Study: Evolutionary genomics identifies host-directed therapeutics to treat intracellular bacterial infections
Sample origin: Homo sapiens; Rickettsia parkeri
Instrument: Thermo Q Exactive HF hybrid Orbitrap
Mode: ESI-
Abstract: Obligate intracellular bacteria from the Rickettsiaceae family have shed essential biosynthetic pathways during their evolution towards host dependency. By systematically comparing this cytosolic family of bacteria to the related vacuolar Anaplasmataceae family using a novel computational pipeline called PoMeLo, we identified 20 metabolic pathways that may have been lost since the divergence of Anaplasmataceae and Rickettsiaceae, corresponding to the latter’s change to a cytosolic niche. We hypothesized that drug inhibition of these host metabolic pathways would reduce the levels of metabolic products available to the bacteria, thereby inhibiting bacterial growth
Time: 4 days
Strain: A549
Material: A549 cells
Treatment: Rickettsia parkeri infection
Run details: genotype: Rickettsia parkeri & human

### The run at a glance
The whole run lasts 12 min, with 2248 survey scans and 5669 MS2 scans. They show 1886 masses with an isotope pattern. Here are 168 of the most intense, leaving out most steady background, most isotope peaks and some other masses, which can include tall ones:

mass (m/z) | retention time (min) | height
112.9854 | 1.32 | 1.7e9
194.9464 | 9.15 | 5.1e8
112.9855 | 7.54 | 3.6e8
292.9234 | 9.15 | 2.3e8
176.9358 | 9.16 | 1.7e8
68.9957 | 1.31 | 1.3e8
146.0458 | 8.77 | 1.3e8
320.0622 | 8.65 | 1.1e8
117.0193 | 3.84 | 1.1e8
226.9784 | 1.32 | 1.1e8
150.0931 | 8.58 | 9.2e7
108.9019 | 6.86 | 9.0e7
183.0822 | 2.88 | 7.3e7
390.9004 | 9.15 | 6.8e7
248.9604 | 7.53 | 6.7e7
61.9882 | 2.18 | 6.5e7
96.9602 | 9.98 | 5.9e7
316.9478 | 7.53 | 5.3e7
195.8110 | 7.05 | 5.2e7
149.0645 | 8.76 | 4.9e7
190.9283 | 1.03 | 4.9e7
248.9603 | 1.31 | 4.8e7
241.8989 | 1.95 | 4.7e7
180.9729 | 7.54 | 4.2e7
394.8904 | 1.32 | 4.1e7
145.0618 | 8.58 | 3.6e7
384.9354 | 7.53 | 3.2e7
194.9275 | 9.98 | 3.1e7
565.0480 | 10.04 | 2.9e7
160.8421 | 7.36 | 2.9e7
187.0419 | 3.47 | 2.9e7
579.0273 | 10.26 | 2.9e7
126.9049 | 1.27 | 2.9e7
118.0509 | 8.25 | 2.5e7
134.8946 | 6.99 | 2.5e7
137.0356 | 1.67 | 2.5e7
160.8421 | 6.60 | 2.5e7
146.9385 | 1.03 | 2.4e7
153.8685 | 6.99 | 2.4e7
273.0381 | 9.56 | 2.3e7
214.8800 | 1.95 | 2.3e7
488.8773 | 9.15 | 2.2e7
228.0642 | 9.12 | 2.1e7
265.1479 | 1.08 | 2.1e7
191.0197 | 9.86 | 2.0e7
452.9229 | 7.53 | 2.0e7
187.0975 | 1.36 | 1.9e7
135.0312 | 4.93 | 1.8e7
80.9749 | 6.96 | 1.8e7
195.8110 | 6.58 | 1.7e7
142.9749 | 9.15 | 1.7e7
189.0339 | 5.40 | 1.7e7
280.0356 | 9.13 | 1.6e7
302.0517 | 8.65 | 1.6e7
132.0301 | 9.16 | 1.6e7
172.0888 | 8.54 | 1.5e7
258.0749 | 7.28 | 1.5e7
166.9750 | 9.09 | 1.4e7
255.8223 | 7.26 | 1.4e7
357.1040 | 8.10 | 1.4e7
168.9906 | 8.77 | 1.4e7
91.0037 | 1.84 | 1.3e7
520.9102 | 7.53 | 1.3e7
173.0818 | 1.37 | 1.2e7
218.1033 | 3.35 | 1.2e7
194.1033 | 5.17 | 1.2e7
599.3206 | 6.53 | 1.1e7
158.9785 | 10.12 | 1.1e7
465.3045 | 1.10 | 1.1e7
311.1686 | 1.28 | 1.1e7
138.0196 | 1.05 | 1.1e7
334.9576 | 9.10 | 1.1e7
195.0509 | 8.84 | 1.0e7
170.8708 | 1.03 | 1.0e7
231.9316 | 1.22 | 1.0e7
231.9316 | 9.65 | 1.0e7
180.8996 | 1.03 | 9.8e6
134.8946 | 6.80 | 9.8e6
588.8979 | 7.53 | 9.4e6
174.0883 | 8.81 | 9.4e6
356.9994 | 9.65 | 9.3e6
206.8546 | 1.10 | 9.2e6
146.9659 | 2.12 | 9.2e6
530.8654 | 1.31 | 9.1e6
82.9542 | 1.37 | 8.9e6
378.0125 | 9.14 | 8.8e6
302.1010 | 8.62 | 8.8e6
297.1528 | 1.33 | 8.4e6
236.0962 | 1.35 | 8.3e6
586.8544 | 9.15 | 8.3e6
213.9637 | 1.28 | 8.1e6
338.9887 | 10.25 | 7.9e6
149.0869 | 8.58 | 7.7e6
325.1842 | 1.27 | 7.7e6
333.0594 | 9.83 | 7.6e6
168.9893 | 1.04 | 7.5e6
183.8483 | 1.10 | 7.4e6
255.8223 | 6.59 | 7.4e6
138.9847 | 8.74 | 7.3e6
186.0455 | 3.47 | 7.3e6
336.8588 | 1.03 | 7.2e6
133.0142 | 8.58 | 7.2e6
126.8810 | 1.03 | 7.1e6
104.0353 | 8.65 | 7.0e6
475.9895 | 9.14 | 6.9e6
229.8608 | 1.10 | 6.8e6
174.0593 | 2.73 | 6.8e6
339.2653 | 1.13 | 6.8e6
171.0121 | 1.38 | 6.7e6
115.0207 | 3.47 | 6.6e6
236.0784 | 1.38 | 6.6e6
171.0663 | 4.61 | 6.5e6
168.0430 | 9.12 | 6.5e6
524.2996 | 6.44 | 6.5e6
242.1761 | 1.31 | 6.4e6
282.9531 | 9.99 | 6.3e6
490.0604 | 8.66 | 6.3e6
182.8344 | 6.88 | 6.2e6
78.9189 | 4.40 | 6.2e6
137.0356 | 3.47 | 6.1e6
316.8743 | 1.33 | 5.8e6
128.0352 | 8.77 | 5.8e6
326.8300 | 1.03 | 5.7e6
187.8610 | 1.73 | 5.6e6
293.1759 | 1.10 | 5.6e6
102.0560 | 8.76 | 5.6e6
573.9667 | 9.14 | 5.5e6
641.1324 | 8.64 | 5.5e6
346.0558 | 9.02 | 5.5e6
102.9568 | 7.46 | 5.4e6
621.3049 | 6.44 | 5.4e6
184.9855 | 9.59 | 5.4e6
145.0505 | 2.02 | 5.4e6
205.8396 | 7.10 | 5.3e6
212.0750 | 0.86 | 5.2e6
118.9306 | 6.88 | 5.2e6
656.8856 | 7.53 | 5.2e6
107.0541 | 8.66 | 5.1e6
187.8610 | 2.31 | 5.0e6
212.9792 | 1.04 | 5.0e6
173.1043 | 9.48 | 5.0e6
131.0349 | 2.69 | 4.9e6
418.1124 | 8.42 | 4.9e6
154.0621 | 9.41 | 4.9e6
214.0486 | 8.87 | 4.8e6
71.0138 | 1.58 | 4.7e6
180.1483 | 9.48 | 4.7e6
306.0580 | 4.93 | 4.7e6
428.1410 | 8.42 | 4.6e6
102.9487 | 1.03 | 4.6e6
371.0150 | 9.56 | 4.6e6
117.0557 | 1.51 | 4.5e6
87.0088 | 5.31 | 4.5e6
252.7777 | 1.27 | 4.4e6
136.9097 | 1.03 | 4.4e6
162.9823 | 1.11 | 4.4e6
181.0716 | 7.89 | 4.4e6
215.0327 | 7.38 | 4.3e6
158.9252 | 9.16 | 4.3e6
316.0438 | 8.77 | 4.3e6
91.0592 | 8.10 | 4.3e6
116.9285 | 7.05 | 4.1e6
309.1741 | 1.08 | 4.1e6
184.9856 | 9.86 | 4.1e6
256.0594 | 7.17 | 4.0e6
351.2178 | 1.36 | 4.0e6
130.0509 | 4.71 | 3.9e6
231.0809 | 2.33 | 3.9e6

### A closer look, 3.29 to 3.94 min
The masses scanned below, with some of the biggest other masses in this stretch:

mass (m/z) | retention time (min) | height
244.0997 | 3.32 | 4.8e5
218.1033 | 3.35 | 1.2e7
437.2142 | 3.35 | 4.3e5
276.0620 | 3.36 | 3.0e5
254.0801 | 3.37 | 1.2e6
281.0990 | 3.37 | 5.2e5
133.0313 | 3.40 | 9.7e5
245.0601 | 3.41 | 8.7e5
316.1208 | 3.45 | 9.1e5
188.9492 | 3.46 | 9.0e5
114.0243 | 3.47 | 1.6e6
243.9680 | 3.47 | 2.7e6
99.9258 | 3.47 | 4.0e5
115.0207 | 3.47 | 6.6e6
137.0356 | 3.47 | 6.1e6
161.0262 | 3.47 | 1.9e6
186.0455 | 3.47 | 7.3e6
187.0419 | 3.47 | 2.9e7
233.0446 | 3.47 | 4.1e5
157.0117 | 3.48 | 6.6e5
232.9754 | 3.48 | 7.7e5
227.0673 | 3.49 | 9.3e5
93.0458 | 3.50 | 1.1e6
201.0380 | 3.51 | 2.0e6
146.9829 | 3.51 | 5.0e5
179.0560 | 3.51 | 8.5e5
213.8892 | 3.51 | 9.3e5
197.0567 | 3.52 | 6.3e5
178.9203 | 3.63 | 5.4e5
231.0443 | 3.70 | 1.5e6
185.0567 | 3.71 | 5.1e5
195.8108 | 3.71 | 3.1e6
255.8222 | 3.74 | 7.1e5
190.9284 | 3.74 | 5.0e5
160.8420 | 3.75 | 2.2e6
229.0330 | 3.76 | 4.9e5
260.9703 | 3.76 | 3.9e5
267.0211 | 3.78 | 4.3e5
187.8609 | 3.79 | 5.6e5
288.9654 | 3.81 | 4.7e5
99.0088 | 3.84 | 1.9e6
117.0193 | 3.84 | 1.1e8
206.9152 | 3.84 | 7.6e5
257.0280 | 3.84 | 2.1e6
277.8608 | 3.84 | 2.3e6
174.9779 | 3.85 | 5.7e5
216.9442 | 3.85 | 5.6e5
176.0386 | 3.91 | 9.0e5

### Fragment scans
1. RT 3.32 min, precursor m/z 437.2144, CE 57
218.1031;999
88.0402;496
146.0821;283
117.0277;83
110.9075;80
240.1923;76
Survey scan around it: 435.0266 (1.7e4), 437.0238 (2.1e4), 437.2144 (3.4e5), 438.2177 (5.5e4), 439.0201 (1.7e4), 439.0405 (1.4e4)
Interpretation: The ion is C18H33N2O10-. (p = 1.00). Likely class: Organooxygen compounds.
Annotated peaks: 88.0402 = C3H6NO2-; 146.0821 = C6H12NO3-; 218.1031 = C9H16NO5-

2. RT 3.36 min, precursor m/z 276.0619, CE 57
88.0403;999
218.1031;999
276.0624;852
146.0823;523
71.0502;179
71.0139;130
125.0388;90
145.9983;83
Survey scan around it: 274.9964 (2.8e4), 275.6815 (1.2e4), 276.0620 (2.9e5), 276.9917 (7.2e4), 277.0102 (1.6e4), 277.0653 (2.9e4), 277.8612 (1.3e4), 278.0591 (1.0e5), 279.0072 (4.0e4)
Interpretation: The ion is C9H16ClNNaO5-. Another ion of the same compound would help confirm this. (p = 0.98).
Annotated peaks: 71.0139 = C3H3O2-; 71.0502 = C4H7O-; 88.0403 = C3H6NO2-; 145.9983 = C3H6ClNNaO2-; 146.0823 = C6H12NO3-; 218.1031 = C9H16NO5- (ClNa lost); 276.0624 = C9H16ClNNaO5- (precursor)

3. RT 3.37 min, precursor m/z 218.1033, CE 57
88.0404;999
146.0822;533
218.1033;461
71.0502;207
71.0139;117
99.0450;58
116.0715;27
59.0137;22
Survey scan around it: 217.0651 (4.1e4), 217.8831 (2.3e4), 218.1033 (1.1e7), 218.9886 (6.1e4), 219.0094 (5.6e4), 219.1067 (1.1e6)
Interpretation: [M-H]- of pantothenic acid (C9H17NO5); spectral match. CC(C)(CO)C(O)C(=O)NCCC(=O)O. Class: Organic oxygen compounds > Organooxygen compounds.
Annotated peaks: 59.0137 = C2H3O2- acetate or sugar cross-ring ion; 71.0139 = C3H3O2-; 71.0502 = C4H7O- (*C(C)(C)CO); 88.0404 = C3H6NO2-; 99.0450 = C5H7O2-; 116.0715 = C5H10NO2-; 146.0822 = C6H12NO3- (*NC(=O)C(O)C(C)(C)CO); 218.1033 = C9H16NO5- (precursor)

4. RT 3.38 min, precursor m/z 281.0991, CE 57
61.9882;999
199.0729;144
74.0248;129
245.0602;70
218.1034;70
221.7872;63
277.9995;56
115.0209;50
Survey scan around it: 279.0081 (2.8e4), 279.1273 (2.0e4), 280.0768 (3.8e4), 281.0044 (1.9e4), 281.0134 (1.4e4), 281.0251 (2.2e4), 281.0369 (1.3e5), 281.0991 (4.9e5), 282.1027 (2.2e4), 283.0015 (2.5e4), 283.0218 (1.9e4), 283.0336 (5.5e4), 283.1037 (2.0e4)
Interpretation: Appears at about the same time as scan 3, and together they fit one molecule, C9H17NO5, as [M-H]- there and [M+NO3]- here. So this ion is probably C9H17N2O8-.
Annotated peaks: 74.0248 = C2H4NO2-; 199.0729 = C8H11N2O4-

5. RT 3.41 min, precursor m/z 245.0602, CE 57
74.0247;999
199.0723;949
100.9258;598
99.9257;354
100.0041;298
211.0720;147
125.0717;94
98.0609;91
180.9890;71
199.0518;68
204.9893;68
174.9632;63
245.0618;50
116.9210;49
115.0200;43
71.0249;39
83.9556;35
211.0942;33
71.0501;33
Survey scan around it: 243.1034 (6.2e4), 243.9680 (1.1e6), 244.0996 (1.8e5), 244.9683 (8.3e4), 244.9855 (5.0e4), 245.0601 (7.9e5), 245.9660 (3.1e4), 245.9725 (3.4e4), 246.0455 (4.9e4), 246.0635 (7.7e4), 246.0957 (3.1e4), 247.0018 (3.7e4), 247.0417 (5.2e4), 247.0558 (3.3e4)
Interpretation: The ion is C9H13N2O4S-. (p = 0.98). Likely class: Carboxylic acids and derivatives.
Annotated peaks: 74.0247 = C2H4NO2-; 98.0609 = C5H8NO-; 100.0041 = C3H2NO3-; 125.0717 = C6H9N2O-; 199.0723 = C8H11N2O4- (CH2S lost); 211.0720 = C9H11N2O4- (H2S lost); 245.0618 = C9H13N2O4S- (precursor)

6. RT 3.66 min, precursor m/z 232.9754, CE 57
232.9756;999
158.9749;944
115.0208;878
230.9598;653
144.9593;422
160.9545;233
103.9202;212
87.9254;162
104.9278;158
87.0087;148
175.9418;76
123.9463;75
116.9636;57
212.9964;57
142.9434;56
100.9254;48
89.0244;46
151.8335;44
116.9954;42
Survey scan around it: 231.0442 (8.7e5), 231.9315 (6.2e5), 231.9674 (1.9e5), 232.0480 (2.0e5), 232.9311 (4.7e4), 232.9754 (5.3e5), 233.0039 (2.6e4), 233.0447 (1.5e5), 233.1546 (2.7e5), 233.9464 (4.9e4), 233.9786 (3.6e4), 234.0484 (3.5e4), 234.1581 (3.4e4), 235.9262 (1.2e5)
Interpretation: Likely inorganic or metal-containing ion. (p = 0.80)

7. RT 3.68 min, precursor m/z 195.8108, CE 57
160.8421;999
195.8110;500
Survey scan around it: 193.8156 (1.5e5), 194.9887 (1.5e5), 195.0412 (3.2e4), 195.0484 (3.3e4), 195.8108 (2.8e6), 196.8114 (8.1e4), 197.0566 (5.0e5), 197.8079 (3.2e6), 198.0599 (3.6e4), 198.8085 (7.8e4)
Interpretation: Likely inorganic or metal-containing ion. (p = 0.80)

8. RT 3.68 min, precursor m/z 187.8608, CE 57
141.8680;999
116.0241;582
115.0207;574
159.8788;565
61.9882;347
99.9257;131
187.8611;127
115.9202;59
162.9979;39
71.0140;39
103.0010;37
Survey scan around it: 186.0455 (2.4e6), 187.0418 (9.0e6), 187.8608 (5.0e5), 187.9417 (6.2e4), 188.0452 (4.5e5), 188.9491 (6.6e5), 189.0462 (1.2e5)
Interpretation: Likely inorganic or metal-containing ion. This scan alone may not settle the call. (p = 0.78) The spectrum may be mixed.

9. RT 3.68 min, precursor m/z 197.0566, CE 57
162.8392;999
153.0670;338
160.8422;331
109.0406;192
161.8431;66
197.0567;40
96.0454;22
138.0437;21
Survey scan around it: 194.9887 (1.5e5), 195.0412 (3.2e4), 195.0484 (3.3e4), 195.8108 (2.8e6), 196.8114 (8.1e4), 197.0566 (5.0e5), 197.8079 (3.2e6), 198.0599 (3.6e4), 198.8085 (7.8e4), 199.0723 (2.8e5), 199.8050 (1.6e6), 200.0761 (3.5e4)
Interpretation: Tentative composition C8H9N2O4-. Some main peaks are unassigned, so the spectrum may be mixed.

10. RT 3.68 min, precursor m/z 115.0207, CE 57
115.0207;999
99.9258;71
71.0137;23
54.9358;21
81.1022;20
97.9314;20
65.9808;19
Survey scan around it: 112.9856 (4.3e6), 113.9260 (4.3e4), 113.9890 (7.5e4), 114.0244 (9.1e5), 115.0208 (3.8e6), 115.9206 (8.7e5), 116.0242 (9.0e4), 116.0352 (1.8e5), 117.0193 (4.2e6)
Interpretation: Likely inorganic or metal-containing ion. (p = 0.80)

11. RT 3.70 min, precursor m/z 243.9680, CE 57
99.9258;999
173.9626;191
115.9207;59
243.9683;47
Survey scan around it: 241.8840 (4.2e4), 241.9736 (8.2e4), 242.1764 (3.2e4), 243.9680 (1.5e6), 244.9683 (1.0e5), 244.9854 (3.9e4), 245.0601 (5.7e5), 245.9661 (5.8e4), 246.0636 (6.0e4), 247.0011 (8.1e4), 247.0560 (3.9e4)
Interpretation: Likely inorganic or metal-containing ion. (p = 0.80)

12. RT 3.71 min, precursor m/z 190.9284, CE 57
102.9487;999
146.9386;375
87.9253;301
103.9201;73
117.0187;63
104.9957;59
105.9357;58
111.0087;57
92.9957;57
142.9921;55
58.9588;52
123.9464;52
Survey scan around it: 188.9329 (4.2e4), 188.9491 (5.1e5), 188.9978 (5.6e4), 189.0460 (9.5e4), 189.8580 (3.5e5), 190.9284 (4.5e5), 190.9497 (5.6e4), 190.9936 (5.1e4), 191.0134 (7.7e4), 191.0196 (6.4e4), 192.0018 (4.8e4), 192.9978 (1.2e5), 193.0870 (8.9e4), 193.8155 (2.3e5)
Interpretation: Likely inorganic or metal-containing ion. (p = 0.80)

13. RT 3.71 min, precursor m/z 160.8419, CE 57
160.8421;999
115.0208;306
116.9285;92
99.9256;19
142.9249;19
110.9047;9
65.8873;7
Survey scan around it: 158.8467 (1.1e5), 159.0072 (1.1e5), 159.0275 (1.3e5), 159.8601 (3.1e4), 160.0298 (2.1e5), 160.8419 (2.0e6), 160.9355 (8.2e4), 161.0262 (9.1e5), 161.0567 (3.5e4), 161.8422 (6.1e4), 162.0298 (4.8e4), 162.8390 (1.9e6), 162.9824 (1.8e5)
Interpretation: Likely inorganic or metal-containing ion. (p = 0.80)

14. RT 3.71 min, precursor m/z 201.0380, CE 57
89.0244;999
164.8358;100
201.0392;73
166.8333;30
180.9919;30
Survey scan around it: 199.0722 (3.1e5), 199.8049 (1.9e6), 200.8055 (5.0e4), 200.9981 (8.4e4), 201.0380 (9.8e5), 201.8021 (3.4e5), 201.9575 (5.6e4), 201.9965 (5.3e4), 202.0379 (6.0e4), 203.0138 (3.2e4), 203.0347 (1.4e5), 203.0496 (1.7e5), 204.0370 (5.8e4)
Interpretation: Tentative composition C6H10NaO6-. Another ion of the same compound would help confirm this. (p = 0.81).
Annotated peaks: 89.0244 = C3H5O3-; 201.0392 = C6H10NaO6- (precursor)

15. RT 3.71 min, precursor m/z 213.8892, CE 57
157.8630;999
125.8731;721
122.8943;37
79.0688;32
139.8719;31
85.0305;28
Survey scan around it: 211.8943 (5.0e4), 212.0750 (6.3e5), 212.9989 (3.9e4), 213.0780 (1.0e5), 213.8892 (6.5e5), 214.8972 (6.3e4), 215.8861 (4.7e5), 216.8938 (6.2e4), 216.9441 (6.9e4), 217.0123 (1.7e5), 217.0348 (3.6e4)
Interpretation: Likely inorganic or metal-containing ion. (p = 0.80)

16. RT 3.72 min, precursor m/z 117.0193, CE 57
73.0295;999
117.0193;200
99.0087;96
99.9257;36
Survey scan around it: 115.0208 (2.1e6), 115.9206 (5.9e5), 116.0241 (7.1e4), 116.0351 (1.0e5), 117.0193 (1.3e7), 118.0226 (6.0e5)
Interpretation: Likely Succinic acid, O=C(O)CCC(=O)O (C4H6O4, [M-H]-). (p = 0.73).
Annotated peaks: 73.0295 = C3H5O2- (CO2 lost); 99.0087 = C4H3O3- (H2O lost); 117.0193 = C4H5O4- (precursor)
Structure candidates for C4H6O4 [M-H]-, most likely first: Succinic acid, O=C(O)CCC(=O)O 0.73; none of these 0.27

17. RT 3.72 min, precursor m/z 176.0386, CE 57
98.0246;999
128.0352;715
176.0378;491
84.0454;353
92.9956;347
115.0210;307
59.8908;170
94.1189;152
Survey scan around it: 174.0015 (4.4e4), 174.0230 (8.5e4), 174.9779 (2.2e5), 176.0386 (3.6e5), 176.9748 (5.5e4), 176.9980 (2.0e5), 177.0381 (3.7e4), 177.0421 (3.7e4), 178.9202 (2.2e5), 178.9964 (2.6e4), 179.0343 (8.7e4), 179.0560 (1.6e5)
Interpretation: Likely N-formyl-l-methionine, CSCCC(NC=O)C(=O)O (C6H11NO3S, [M-H]-). (p = 0.71). Likely class: Carboxylic acids and derivatives.
Annotated peaks: 84.0454 = C4H6NO- (C2H4O2S lost); 98.0246 = C4H4NO2- (C2H6OS lost); 128.0352 = C5H6NO3- (CH4S lost); 176.0378 = C6H10NO3S- (precursor)
Structure candidates for C6H11NO3S [M-H]-, most likely first: N-formyl-l-methionine, CSCCC(NC=O)C(=O)O 0.71; none of these 0.29

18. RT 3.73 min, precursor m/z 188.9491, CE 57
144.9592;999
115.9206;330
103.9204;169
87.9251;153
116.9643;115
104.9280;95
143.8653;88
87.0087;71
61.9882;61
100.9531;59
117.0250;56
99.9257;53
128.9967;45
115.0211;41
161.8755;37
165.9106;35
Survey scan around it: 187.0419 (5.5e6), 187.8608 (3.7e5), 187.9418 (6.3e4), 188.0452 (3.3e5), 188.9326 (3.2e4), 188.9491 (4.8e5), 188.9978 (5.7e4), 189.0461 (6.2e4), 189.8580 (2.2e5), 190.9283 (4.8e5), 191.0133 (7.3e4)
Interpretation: Likely inorganic or metal-containing ion. (p = 0.80)

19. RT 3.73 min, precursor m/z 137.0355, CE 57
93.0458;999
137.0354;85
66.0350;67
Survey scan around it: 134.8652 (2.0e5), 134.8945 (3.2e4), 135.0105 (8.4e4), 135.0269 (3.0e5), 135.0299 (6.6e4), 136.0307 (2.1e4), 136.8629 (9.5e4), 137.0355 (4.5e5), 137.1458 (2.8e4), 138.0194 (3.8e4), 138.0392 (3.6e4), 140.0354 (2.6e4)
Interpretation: The ion is C6H5N2O2-. This scan alone may not settle the call. (p = 0.98).
Annotated peaks: 66.0350 = C4H4N- (C2HNO2 lost); 93.0458 = C5H5N2- (CO2 lost); 137.0354 = C6H5N2O2- (precursor)

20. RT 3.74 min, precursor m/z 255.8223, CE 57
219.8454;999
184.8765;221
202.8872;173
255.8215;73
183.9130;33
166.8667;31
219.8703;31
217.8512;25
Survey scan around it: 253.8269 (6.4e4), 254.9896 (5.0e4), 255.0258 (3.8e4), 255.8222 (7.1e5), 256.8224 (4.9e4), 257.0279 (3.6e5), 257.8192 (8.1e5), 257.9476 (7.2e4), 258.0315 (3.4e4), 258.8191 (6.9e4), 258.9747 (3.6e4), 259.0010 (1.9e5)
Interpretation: Likely inorganic or metal-containing ion. (p = 0.80)

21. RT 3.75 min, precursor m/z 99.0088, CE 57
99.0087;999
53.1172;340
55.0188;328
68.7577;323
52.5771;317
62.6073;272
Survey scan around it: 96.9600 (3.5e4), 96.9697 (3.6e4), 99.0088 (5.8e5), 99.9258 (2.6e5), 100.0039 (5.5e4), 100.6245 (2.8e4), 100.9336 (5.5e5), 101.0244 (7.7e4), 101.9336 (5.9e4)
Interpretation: The ion is C4H3O3-. This scan alone may not settle the call.

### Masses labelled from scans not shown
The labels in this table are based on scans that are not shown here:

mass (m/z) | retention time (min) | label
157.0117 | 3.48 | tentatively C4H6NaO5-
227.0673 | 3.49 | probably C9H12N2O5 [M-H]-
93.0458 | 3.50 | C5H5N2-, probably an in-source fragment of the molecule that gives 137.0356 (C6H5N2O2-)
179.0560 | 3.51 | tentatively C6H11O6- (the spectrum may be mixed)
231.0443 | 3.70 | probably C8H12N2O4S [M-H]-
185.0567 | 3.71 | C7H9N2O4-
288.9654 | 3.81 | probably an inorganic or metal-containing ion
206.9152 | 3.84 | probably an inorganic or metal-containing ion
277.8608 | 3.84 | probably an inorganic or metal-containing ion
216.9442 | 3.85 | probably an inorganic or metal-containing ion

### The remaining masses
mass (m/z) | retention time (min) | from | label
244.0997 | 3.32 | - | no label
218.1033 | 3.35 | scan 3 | putatively pantothenic acid, C9H17NO5 [M-H]-
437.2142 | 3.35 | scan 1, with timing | probably [2M-H]- of the molecule that gives 218.1033 (putatively pantothenic acid)
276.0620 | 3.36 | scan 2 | probably C9H16ClNNaO5-
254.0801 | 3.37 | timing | probably [M+Cl]- of the molecule that gives 218.1033 (putatively pantothenic acid)
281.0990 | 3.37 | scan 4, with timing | probably [M+NO3]- of the molecule that gives 218.1033 (putatively pantothenic acid)
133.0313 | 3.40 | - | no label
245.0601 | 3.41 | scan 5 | C9H13N2O4S-
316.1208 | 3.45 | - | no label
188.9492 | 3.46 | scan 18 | probably an inorganic or metal-containing ion
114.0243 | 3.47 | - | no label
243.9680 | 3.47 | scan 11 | probably an inorganic or metal-containing ion
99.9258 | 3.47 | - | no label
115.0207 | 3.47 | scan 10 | probably an inorganic or metal-containing ion
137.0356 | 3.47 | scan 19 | probably C6H5N2O2-
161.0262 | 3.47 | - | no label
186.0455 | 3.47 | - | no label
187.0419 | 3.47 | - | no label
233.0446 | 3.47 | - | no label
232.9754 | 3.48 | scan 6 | probably an inorganic or metal-containing ion
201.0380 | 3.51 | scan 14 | tentatively C6H10NaO6-
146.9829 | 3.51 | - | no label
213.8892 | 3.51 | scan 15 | probably an inorganic or metal-containing ion
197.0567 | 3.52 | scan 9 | tentatively C8H9N2O4- (the spectrum may be mixed)
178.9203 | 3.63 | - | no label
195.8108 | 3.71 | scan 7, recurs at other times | probably an inorganic or metal-containing ion (perhaps background, or a peak's tail)
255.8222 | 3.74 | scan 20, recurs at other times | probably an inorganic or metal-containing ion (perhaps background, or a peak's tail)
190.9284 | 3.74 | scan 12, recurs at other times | probably an inorganic or metal-containing ion (perhaps background, or a peak's tail)
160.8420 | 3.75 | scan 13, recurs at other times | probably an inorganic or metal-containing ion (perhaps background, or a peak's tail)
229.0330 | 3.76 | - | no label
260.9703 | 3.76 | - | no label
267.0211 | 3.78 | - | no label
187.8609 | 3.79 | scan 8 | probably an inorganic or metal-containing ion
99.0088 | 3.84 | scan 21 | probably C4H3O3-
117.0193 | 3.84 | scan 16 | likely Succinic acid, C4H6O4 [M-H]-
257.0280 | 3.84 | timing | probably [2M+Na-2H]- of the molecule that gives 117.0193 (likely Succinic acid)
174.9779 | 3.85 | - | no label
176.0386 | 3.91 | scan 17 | likely N-formyl-l-methionine, C6H11NO3S [M-H]-

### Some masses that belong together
- At 3.35 min, 4 masses probably come from one molecule, putatively pantothenic acid (C9H17NO5): 218.1033 [M-H]-, 254.0801 [M+Cl]-, 281.0990 [M+NO3]- and 437.2142 [2M-H]-.
- At 3.84 min, 2 masses probably come from one molecule, likely Succinic acid (C4H6O4): 117.0193 [M-H]- and 257.0280 [2M+Na-2H]-.